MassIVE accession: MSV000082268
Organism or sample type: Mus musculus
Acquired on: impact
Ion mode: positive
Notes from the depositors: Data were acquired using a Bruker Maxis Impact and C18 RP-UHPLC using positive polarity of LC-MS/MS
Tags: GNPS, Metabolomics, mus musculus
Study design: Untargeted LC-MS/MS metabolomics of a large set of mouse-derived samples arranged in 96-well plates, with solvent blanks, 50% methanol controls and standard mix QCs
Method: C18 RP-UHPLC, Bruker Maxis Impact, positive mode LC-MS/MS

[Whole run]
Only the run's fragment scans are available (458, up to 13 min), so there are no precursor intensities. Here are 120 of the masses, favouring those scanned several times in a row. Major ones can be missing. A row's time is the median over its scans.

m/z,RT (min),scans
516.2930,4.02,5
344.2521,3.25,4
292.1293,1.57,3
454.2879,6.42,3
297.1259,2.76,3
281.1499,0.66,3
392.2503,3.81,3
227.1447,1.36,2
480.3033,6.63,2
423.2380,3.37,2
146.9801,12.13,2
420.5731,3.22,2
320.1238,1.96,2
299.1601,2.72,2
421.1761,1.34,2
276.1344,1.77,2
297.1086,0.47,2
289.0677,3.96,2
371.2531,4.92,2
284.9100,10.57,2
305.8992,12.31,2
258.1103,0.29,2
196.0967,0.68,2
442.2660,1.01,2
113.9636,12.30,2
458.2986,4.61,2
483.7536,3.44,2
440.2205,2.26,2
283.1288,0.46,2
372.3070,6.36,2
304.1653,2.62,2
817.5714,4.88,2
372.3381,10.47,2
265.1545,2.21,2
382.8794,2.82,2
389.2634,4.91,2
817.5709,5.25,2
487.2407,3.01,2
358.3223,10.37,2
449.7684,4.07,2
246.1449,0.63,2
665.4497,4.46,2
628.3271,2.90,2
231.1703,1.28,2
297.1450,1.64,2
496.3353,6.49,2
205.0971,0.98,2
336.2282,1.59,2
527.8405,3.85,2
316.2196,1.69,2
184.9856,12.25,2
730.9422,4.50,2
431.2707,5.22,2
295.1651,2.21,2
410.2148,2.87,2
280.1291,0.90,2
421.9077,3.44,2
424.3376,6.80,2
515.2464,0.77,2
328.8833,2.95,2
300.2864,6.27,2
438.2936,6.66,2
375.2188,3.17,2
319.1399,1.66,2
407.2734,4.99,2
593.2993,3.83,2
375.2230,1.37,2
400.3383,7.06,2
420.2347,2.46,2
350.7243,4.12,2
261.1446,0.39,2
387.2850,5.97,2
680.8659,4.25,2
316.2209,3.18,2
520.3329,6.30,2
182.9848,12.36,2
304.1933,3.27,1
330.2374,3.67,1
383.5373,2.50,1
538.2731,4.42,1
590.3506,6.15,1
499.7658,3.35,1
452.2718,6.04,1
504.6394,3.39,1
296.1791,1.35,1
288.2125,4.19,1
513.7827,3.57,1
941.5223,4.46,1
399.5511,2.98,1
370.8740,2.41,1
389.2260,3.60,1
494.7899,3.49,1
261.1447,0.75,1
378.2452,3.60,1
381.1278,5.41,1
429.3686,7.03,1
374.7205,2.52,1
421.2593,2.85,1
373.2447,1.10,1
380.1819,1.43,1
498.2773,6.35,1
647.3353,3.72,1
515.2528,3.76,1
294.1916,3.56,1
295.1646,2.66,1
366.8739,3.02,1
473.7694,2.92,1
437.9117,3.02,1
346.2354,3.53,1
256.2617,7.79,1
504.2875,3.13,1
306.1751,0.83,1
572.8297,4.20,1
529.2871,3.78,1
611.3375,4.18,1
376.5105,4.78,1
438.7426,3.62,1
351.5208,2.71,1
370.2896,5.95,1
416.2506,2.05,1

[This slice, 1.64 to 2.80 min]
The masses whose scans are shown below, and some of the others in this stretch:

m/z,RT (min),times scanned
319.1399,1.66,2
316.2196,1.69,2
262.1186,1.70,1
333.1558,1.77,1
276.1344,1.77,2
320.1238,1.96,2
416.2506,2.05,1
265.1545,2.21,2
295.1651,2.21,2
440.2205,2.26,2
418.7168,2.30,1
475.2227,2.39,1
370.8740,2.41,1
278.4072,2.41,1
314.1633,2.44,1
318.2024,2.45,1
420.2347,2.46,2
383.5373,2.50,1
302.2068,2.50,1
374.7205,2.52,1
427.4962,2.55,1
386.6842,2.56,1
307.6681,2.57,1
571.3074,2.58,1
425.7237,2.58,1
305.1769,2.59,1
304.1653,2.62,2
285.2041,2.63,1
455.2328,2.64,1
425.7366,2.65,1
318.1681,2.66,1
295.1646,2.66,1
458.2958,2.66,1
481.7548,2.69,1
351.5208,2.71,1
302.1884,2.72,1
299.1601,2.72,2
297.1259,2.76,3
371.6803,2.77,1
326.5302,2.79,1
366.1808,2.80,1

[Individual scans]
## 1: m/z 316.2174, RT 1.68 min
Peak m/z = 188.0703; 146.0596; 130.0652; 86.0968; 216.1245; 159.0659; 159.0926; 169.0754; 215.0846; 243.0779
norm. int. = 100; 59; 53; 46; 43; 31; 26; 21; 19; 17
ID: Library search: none. No formula scored well. By mass alone: 86.0968 C5H12N+. Often a marker: 86.0968 (leucine or isoleucine immonium); isomers are possible.

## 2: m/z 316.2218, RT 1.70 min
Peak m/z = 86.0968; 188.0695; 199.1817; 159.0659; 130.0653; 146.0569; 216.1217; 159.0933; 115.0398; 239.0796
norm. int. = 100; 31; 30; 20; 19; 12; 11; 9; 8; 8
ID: Tentative composition C15H30N3O4+. The call may need more than this one scan. (p = 0.54).
Peak assignments:
- 216.1217: C10H18NO4+
- 159.0659: C7H11O4+
- 130.0653: C9H8N+
- 115.0398: C5H7O3+
- 86.0968: C5H12N+

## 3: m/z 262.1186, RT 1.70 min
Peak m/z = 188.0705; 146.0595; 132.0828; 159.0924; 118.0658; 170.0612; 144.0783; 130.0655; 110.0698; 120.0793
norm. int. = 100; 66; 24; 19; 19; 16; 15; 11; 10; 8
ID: [M+H]+ of C13H15N3O3; probably Glycyl-tryptophan, NCC(=O)NC(Cc1c[nH]c2ccccc12)C(=O)O or a near isomer. (p = 0.71). Likely class: Carboxylic acids and derivatives.
Peak assignments:
- 188.0705: C11H10NO2+ (C2H6N2O lost)
- 159.0924: C10H11N2+
- 146.0595: C9H8NO+
- 130.0655: C9H8N+
- 118.0658: C8H8N+

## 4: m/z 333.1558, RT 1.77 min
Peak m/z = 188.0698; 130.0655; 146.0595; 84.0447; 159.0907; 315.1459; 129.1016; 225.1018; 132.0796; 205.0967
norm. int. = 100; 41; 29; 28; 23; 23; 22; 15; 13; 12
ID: Tentatively Glutaminyl-tryptophan, NC(=O)CCC(N)C(=O)NC(Cc1c[nH]c2ccccc12)C(=O)O or a related isomer (C16H20N4O4, [M+H]+). (p = 0.63).
Peak assignments:
- 315.1459: C16H19N4O3+ (H2O lost)
- 225.1018: C14H13N2O+
- 205.0967: C11H13N2O2+
- 188.0698: C11H10NO2+
- 159.0907: C10H11N2+
- 146.0595: C9H8NO+
- 132.0796: C9H10N+
- 130.0655: C9H8N+
- 84.0447: C4H6NO+

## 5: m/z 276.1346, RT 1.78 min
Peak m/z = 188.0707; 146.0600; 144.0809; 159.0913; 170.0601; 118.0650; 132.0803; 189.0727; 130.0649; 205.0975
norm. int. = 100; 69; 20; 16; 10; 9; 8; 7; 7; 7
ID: [M+H]+ of C14H17N3O3; probably Alanyl-tryptophan, CC(N)C(=O)NC(Cc1c[nH]c2ccccc12)C(=O)O or a near isomer. (p = 0.71).
Peak assignments:
- 205.0975: C11H13N2O2+ (C3H5NO lost)
- 188.0707: C11H10NO2+ (C3H8N2O lost)
- 170.0601: C11H8NO+
- 159.0913: C10H11N2+
- 146.0600: C9H8NO+
- 144.0809: C10H10N+
- 132.0803: C9H10N+
- 130.0649: C9H8N+
- 118.0650: C8H8N+

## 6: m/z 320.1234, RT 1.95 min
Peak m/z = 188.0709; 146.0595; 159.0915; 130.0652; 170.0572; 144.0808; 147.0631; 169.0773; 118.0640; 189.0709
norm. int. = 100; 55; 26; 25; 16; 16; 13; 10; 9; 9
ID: Tentatively aspartyltryptophan, NC(CC(=O)O)C(=O)NC(Cc1c[nH]c2ccccc12)C(=O)O or a related isomer (C15H17N3O5, [M+H]+). (p = 0.62).
Peak assignments:
- 188.0709: C11H10NO2+
- 170.0572: C8H10O4+•
- 159.0915: C10H11N2+
- 146.0595: C9H8NO+
- 144.0808: C10H10N+
- 130.0652: C9H8N+
- 118.0640: C8H8N+

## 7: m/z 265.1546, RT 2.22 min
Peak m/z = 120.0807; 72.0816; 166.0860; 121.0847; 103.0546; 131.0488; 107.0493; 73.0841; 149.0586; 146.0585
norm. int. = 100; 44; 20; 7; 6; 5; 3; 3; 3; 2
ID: C14H21N2O3+; most likely C14H20N2O3 as [M+H]+. No structure assigned. (p = 1.00). Likely class: Carboxylic acids and derivatives.
Peak assignments:
- 166.0860: C9H12NO2+ (C5H9NO lost)
- 131.0488: C9H7O+
- 103.0546: C8H7+
- 72.0816: C4H10N+
Chance of each structure for C14H20N2O3 [M+H]+:
- Valylphenylalanine, CC(C)C(N)C(=O)NC(Cc1ccccc1)C(=O)O 0.10
- something else 0.90

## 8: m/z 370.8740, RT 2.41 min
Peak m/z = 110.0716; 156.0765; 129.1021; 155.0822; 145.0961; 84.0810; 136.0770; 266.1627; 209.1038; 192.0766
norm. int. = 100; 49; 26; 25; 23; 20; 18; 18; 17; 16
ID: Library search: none. No formula scored well. By mass alone: 145.0961 C6H13N2O2+, 84.0810 C5H10N+. Often a marker: 84.0810 (lysine or pipecolate immonium); isomers are possible.

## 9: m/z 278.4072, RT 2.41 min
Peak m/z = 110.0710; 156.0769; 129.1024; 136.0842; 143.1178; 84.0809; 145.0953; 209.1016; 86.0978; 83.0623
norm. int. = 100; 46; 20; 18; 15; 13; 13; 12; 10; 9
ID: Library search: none. No formula scored well.

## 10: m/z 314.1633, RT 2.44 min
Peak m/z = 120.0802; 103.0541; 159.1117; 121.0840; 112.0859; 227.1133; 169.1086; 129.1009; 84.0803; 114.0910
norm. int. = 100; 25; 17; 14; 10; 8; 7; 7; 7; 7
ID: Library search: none. No formula scored well. By mass alone: 103.0541 C8H7+, 84.0803 C5H10N+.

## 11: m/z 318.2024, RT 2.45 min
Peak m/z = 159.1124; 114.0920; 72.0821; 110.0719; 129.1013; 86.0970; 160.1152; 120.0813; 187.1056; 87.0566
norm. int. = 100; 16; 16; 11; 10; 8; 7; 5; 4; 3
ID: C14H28N3O5+; most likely C14H27N3O5 as [M+H]+. No structure assigned. (p = 0.99).
Peak assignments:
- 159.1124: C7H15N2O2+
- 114.0920: C6H12NO+
- 110.0719: C5H8N3+
- 86.0970: C5H12N+
Chance of each structure for C14H27N3O5 [M+H]+:
- Ser-Val-Leu, CC(C)CC(NC(=O)C(NC(=O)C(N)CO)C(C)C)C(=O)O 0.14
- Ser-Val-Ile, CCC(C)C(NC(=O)C(NC(=O)C(N)CO)C(C)C)C(=O)O 0.07
- something else 0.79

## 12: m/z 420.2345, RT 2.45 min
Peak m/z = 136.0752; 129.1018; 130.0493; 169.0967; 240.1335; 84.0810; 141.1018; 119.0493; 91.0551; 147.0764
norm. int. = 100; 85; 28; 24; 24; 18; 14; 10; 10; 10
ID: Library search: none. No formula scored well. By mass alone: 130.0493 C5H8NO3+, 91.0551 C7H7+, 84.0810 C5H10N+. Often a marker: 84.0810 (lysine or pipecolate immonium); isomers are possible.

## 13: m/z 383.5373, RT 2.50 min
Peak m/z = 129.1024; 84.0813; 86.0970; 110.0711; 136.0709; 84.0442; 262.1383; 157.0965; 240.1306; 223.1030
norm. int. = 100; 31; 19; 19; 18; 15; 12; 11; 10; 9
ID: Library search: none. No formula scored well. By mass alone: 86.0970 C5H12N+, 84.0813 C5H10N+, 84.0442 C4H6NO+. Often a marker: 86.0970 (leucine or isoleucine immonium), 84.0813 (lysine or pipecolate immonium), 84.0442 (glutamate or glutamine fragment); isomers are possible.

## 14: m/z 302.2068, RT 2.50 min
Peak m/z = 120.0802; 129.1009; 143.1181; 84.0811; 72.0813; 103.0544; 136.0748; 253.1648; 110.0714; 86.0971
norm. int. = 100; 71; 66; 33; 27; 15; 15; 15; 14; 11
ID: Tentative composition C14H28N3O4+. (p = 0.52).
Peak assignments:
- 143.1181: C7H15N2O+
- 136.0748: C8H10NO+
- 110.0714: C5H8N3+
- 103.0544: C8H7+
- 86.0971: C5H12N+
- 84.0811: C5H10N+
- 72.0813: C4H10N+
Chance of each structure for C14H27N3O4 [M+H]+:
- Gly-Ile-Ile, CCC(C)C(NC(=O)C(NC(=O)CN)C(C)CC)C(=O)O 0.08
- Ala-Val-Leu, CC(C)CC(NC(=O)C(NC(=O)C(C)N)C(C)C)C(=O)O 0.05
- Ala-Val-Ile, CCC(C)C(NC(=O)C(NC(=O)C(C)N)C(C)C)C(=O)O 0.05
- Gly-Leu-Ile, CCC(C)C(NC(=O)C(CC(C)C)NC(=O)CN)C(=O)O 0.05
- Gly-Ile-Leu, CCC(C)C(NC(=O)CN)C(=O)NC(CC(C)C)C(=O)O 0.05
- something else 0.72

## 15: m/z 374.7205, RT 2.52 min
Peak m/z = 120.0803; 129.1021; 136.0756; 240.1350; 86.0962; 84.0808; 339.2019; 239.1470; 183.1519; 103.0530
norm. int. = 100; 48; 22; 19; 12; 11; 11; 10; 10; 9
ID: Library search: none. No formula scored well. By mass alone: 86.0962 C5H12N+, 84.0808 C5H10N+.

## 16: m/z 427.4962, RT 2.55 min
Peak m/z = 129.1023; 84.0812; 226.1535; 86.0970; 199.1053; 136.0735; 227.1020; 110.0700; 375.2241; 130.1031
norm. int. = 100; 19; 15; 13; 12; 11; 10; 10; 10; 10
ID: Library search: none. No formula scored well. By mass alone: 86.0970 C5H12N+, 84.0812 C5H10N+. Often a marker: 84.0812 (lysine or pipecolate immonium); isomers are possible.

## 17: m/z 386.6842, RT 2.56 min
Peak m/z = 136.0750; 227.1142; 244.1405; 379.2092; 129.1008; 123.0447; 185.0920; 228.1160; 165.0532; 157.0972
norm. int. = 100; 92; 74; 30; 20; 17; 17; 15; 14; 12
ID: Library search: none. No formula scored well. By mass alone: 123.0447 C7H7O2+.

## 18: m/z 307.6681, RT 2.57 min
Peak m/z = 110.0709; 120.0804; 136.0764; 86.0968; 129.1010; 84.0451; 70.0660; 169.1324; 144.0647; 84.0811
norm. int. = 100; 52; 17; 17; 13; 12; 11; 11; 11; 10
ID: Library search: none. No formula scored well. By mass alone: 86.0968 C5H12N+, 84.0811 C5H10N+, 84.0451 C4H6NO+, 70.0660 C4H8N+. Often a marker: 86.0968 (leucine or isoleucine immonium); isomers are possible.

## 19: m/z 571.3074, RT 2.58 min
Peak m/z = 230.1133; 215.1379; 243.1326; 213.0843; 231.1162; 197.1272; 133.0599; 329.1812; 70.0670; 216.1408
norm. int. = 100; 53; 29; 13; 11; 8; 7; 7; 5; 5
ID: C25H43N6O9+; most likely C25H42N6O9 as [M+H]+. No structure assigned. (p = 0.98).
Peak assignments:
- 243.1326: C11H19N2O4+
- 230.1133: C9H16N3O4+
- 215.1379: C10H19N2O3+
- 197.1272: C10H17N2O2+
- 133.0599: C4H9N2O3+
Chance of each structure for C25H42N6O9 [M+H]+:
- CCC(C)C(NC(=O)C(N)CCC(=O)O)C(=O)NC(C(=O)N1CCCC1C(=O)NC(CC(N)=O)C(=O)O)C(C)C 0.49
- something else 0.51

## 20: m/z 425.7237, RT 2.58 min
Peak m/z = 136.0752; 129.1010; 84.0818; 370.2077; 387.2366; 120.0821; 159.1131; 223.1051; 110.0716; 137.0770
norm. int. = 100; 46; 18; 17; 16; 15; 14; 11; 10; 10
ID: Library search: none. No formula scored well.

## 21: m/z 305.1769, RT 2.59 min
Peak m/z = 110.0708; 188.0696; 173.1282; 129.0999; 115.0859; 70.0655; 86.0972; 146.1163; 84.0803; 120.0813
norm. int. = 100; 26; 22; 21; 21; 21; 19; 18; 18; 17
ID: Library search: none. No formula scored well. By mass alone: 86.0972 C5H12N+, 84.0803 C5H10N+, 70.0655 C4H8N+. Often a marker: 86.0972 (leucine or isoleucine immonium), 84.0803 (lysine or pipecolate immonium), 70.0655 (proline immonium); isomers are possible.

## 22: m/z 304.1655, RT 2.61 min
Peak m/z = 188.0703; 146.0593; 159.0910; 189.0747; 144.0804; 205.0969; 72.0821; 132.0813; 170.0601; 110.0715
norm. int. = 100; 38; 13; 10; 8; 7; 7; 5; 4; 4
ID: Tentatively Val-trp, CC(C)C(N)C(=O)NC(Cc1c[nH]c2ccccc12)C(=O)O or a related isomer (C16H21N3O3, [M+H]+). (p = 0.62). Likely class: Carboxylic acids and derivatives.
Peak assignments:
- 205.0969: C11H13N2O2+ (C5H9NO lost)
- 188.0703: C11H10NO2+
- 159.0910: C10H11N2+
- 146.0593: C9H8NO+
- 144.0804: C10H10N+
- 132.0813: C9H10N+

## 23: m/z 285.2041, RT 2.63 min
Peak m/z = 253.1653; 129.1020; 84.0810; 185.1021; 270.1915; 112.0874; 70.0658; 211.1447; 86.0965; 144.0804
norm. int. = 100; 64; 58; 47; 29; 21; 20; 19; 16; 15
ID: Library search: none. No formula scored well. By mass alone: 86.0965 C5H12N+, 84.0810 C5H10N+, 70.0658 C4H8N+. Often a marker: 86.0965 (leucine or isoleucine immonium), 84.0810 (lysine or pipecolate immonium), 70.0658 (proline immonium); isomers are possible.

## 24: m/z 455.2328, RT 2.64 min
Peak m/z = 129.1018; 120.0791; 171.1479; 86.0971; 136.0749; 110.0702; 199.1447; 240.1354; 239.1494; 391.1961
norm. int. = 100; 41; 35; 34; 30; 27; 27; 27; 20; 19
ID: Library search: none. No formula scored well. By mass alone: 86.0971 C5H12N+. Often a marker: 86.0971 (leucine or isoleucine immonium); isomers are possible.

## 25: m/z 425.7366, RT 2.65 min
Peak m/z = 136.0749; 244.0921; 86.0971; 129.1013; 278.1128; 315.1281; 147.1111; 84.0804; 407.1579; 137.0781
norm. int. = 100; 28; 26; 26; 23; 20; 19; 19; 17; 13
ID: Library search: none. No formula scored well. By mass alone: 86.0971 C5H12N+, 84.0804 C5H10N+. Often a marker: 86.0971 (leucine or isoleucine immonium), 84.0804 (lysine or pipecolate immonium); isomers are possible.

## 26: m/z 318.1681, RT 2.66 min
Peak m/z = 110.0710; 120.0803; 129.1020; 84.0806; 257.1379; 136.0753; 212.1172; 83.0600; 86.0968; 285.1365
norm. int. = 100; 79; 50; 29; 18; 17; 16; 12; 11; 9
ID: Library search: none. No formula scored well. By mass alone: 86.0968 C5H12N+, 84.0806 C5H10N+, 83.0600 C4H7N2+. Often a marker: 84.0806 (lysine or pipecolate immonium); isomers are possible.

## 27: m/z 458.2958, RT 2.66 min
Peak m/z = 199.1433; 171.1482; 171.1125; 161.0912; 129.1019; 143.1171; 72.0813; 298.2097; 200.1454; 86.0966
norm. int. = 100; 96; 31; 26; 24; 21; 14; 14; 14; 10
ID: Tentative composition C21H40N5O6+. (p = 0.51).
Peak assignments:
- 298.2097: C10H28N5O5+
- 199.1433: C10H19N2O2+
- 171.1482: C9H19N2O+
- 171.1125: C8H15N2O2+
- 161.0912: C6H13N2O3+
- 143.1171: C7H15N2O+
- 86.0966: C5H12N+
- 72.0813: C4H10N+
Chance of each structure for C21H39N5O6 [M+H]+:
- CC(NC(=O)C(C)NC(=O)C(NC(=O)C(NC(=O)C(N)C(C)C)C(C)C)C(C)C)C(=O)O (in silico) 0.13
- something else 0.87

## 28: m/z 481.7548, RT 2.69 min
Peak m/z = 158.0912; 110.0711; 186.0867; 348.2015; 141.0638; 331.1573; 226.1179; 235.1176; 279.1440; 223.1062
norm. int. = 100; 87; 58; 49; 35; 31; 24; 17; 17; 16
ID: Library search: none. No formula scored well.

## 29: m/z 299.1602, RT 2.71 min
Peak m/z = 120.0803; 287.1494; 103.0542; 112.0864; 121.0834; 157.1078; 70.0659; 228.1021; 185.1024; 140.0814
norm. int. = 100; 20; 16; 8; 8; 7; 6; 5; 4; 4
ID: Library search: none. No formula scored well. By mass alone: 103.0542 C8H7+, 70.0659 C4H8N+.

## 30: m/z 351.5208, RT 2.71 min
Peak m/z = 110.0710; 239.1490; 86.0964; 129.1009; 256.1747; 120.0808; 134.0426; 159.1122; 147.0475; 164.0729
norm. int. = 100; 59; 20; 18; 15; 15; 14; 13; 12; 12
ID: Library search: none. No formula scored well. By mass alone: 86.0964 C5H12N+. Often a marker: 86.0964 (leucine or isoleucine immonium); isomers are possible.

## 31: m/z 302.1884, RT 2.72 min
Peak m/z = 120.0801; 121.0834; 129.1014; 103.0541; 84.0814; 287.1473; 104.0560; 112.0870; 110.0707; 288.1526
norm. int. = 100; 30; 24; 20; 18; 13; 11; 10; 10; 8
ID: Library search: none. Formula candidates: C15H29NO3P+ 0.31. By mass alone: 103.0541 C8H7+, 84.0814 C5H10N+. Often a marker: 84.0814 (lysine or pipecolate immonium); isomers are possible.

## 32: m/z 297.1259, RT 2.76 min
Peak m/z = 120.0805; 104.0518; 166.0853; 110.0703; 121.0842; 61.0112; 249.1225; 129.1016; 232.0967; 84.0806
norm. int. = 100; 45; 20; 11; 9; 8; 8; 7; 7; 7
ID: Tentatively H-Met-Phe-OH, CSCCC(N)C(=O)NC(Cc1ccccc1)C(=O)O or a related isomer (C14H20N2O3S, [M+H]+). (p = 0.65). Likely class: Carboxylic acids and derivatives.
Peak assignments:
- 249.1225: C13H17N2O3+ (CH4S lost)
- 232.0967: C13H14NO3+
- 166.0853: C9H12NO2+
- 104.0518: C4H10NS+
- 84.0806: C5H10N+
- 61.0112: C2H5S+

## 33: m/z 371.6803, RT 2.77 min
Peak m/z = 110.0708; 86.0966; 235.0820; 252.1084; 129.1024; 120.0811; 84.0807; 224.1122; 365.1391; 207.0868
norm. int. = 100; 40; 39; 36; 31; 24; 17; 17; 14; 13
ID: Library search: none. No formula scored well. By mass alone: 86.0966 C5H12N+, 84.0807 C5H10N+. Often a marker: 86.0966 (leucine or isoleucine immonium), 84.0807 (lysine or pipecolate immonium); isomers are possible.

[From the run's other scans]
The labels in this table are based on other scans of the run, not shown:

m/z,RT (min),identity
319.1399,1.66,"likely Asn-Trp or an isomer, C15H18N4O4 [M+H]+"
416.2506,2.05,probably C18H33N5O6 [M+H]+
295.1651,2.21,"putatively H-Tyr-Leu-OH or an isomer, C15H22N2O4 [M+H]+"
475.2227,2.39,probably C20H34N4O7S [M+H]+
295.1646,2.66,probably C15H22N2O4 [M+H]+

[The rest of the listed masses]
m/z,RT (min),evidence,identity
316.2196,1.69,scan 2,tentatively C15H30N3O4+
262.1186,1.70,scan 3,"likely Glycyl-tryptophan or an isomer, C13H15N3O3 [M+H]+"
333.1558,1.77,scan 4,"tentatively Glutaminyl-tryptophan or an isomer, C16H20N4O4 [M+H]+"
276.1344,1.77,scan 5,"likely Alanyl-tryptophan or an isomer, C14H17N3O3 [M+H]+"
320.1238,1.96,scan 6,"tentatively aspartyltryptophan or an isomer, C15H17N3O5 [M+H]+"
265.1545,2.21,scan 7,probably C14H20N2O3 [M+H]+
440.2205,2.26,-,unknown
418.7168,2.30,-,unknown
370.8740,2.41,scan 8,unknown
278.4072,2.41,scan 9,unknown
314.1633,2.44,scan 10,unknown
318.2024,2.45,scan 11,probably C14H27N3O5 [M+H]+
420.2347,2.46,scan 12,unknown
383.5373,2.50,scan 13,unknown
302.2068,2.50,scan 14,tentatively C14H28N3O4+
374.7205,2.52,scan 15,unknown
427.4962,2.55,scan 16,unknown
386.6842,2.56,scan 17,unknown
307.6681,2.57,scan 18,unknown
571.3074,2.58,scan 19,probably C25H42N6O9 [M+H]+
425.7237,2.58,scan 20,unknown
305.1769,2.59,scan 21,unknown
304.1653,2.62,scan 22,"tentatively Val-trp or an isomer, C16H21N3O3 [M+H]+"
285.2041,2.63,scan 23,unknown
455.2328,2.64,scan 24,unknown
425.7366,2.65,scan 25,unknown
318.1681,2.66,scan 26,unknown
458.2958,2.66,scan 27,tentatively C21H40N5O6+
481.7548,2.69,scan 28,unknown
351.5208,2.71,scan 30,unknown
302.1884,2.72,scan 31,unknown
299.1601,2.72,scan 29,unknown
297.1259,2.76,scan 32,"tentatively H-Met-Phe-OH or an isomer, C14H20N2O3S [M+H]+"
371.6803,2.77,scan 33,unknown
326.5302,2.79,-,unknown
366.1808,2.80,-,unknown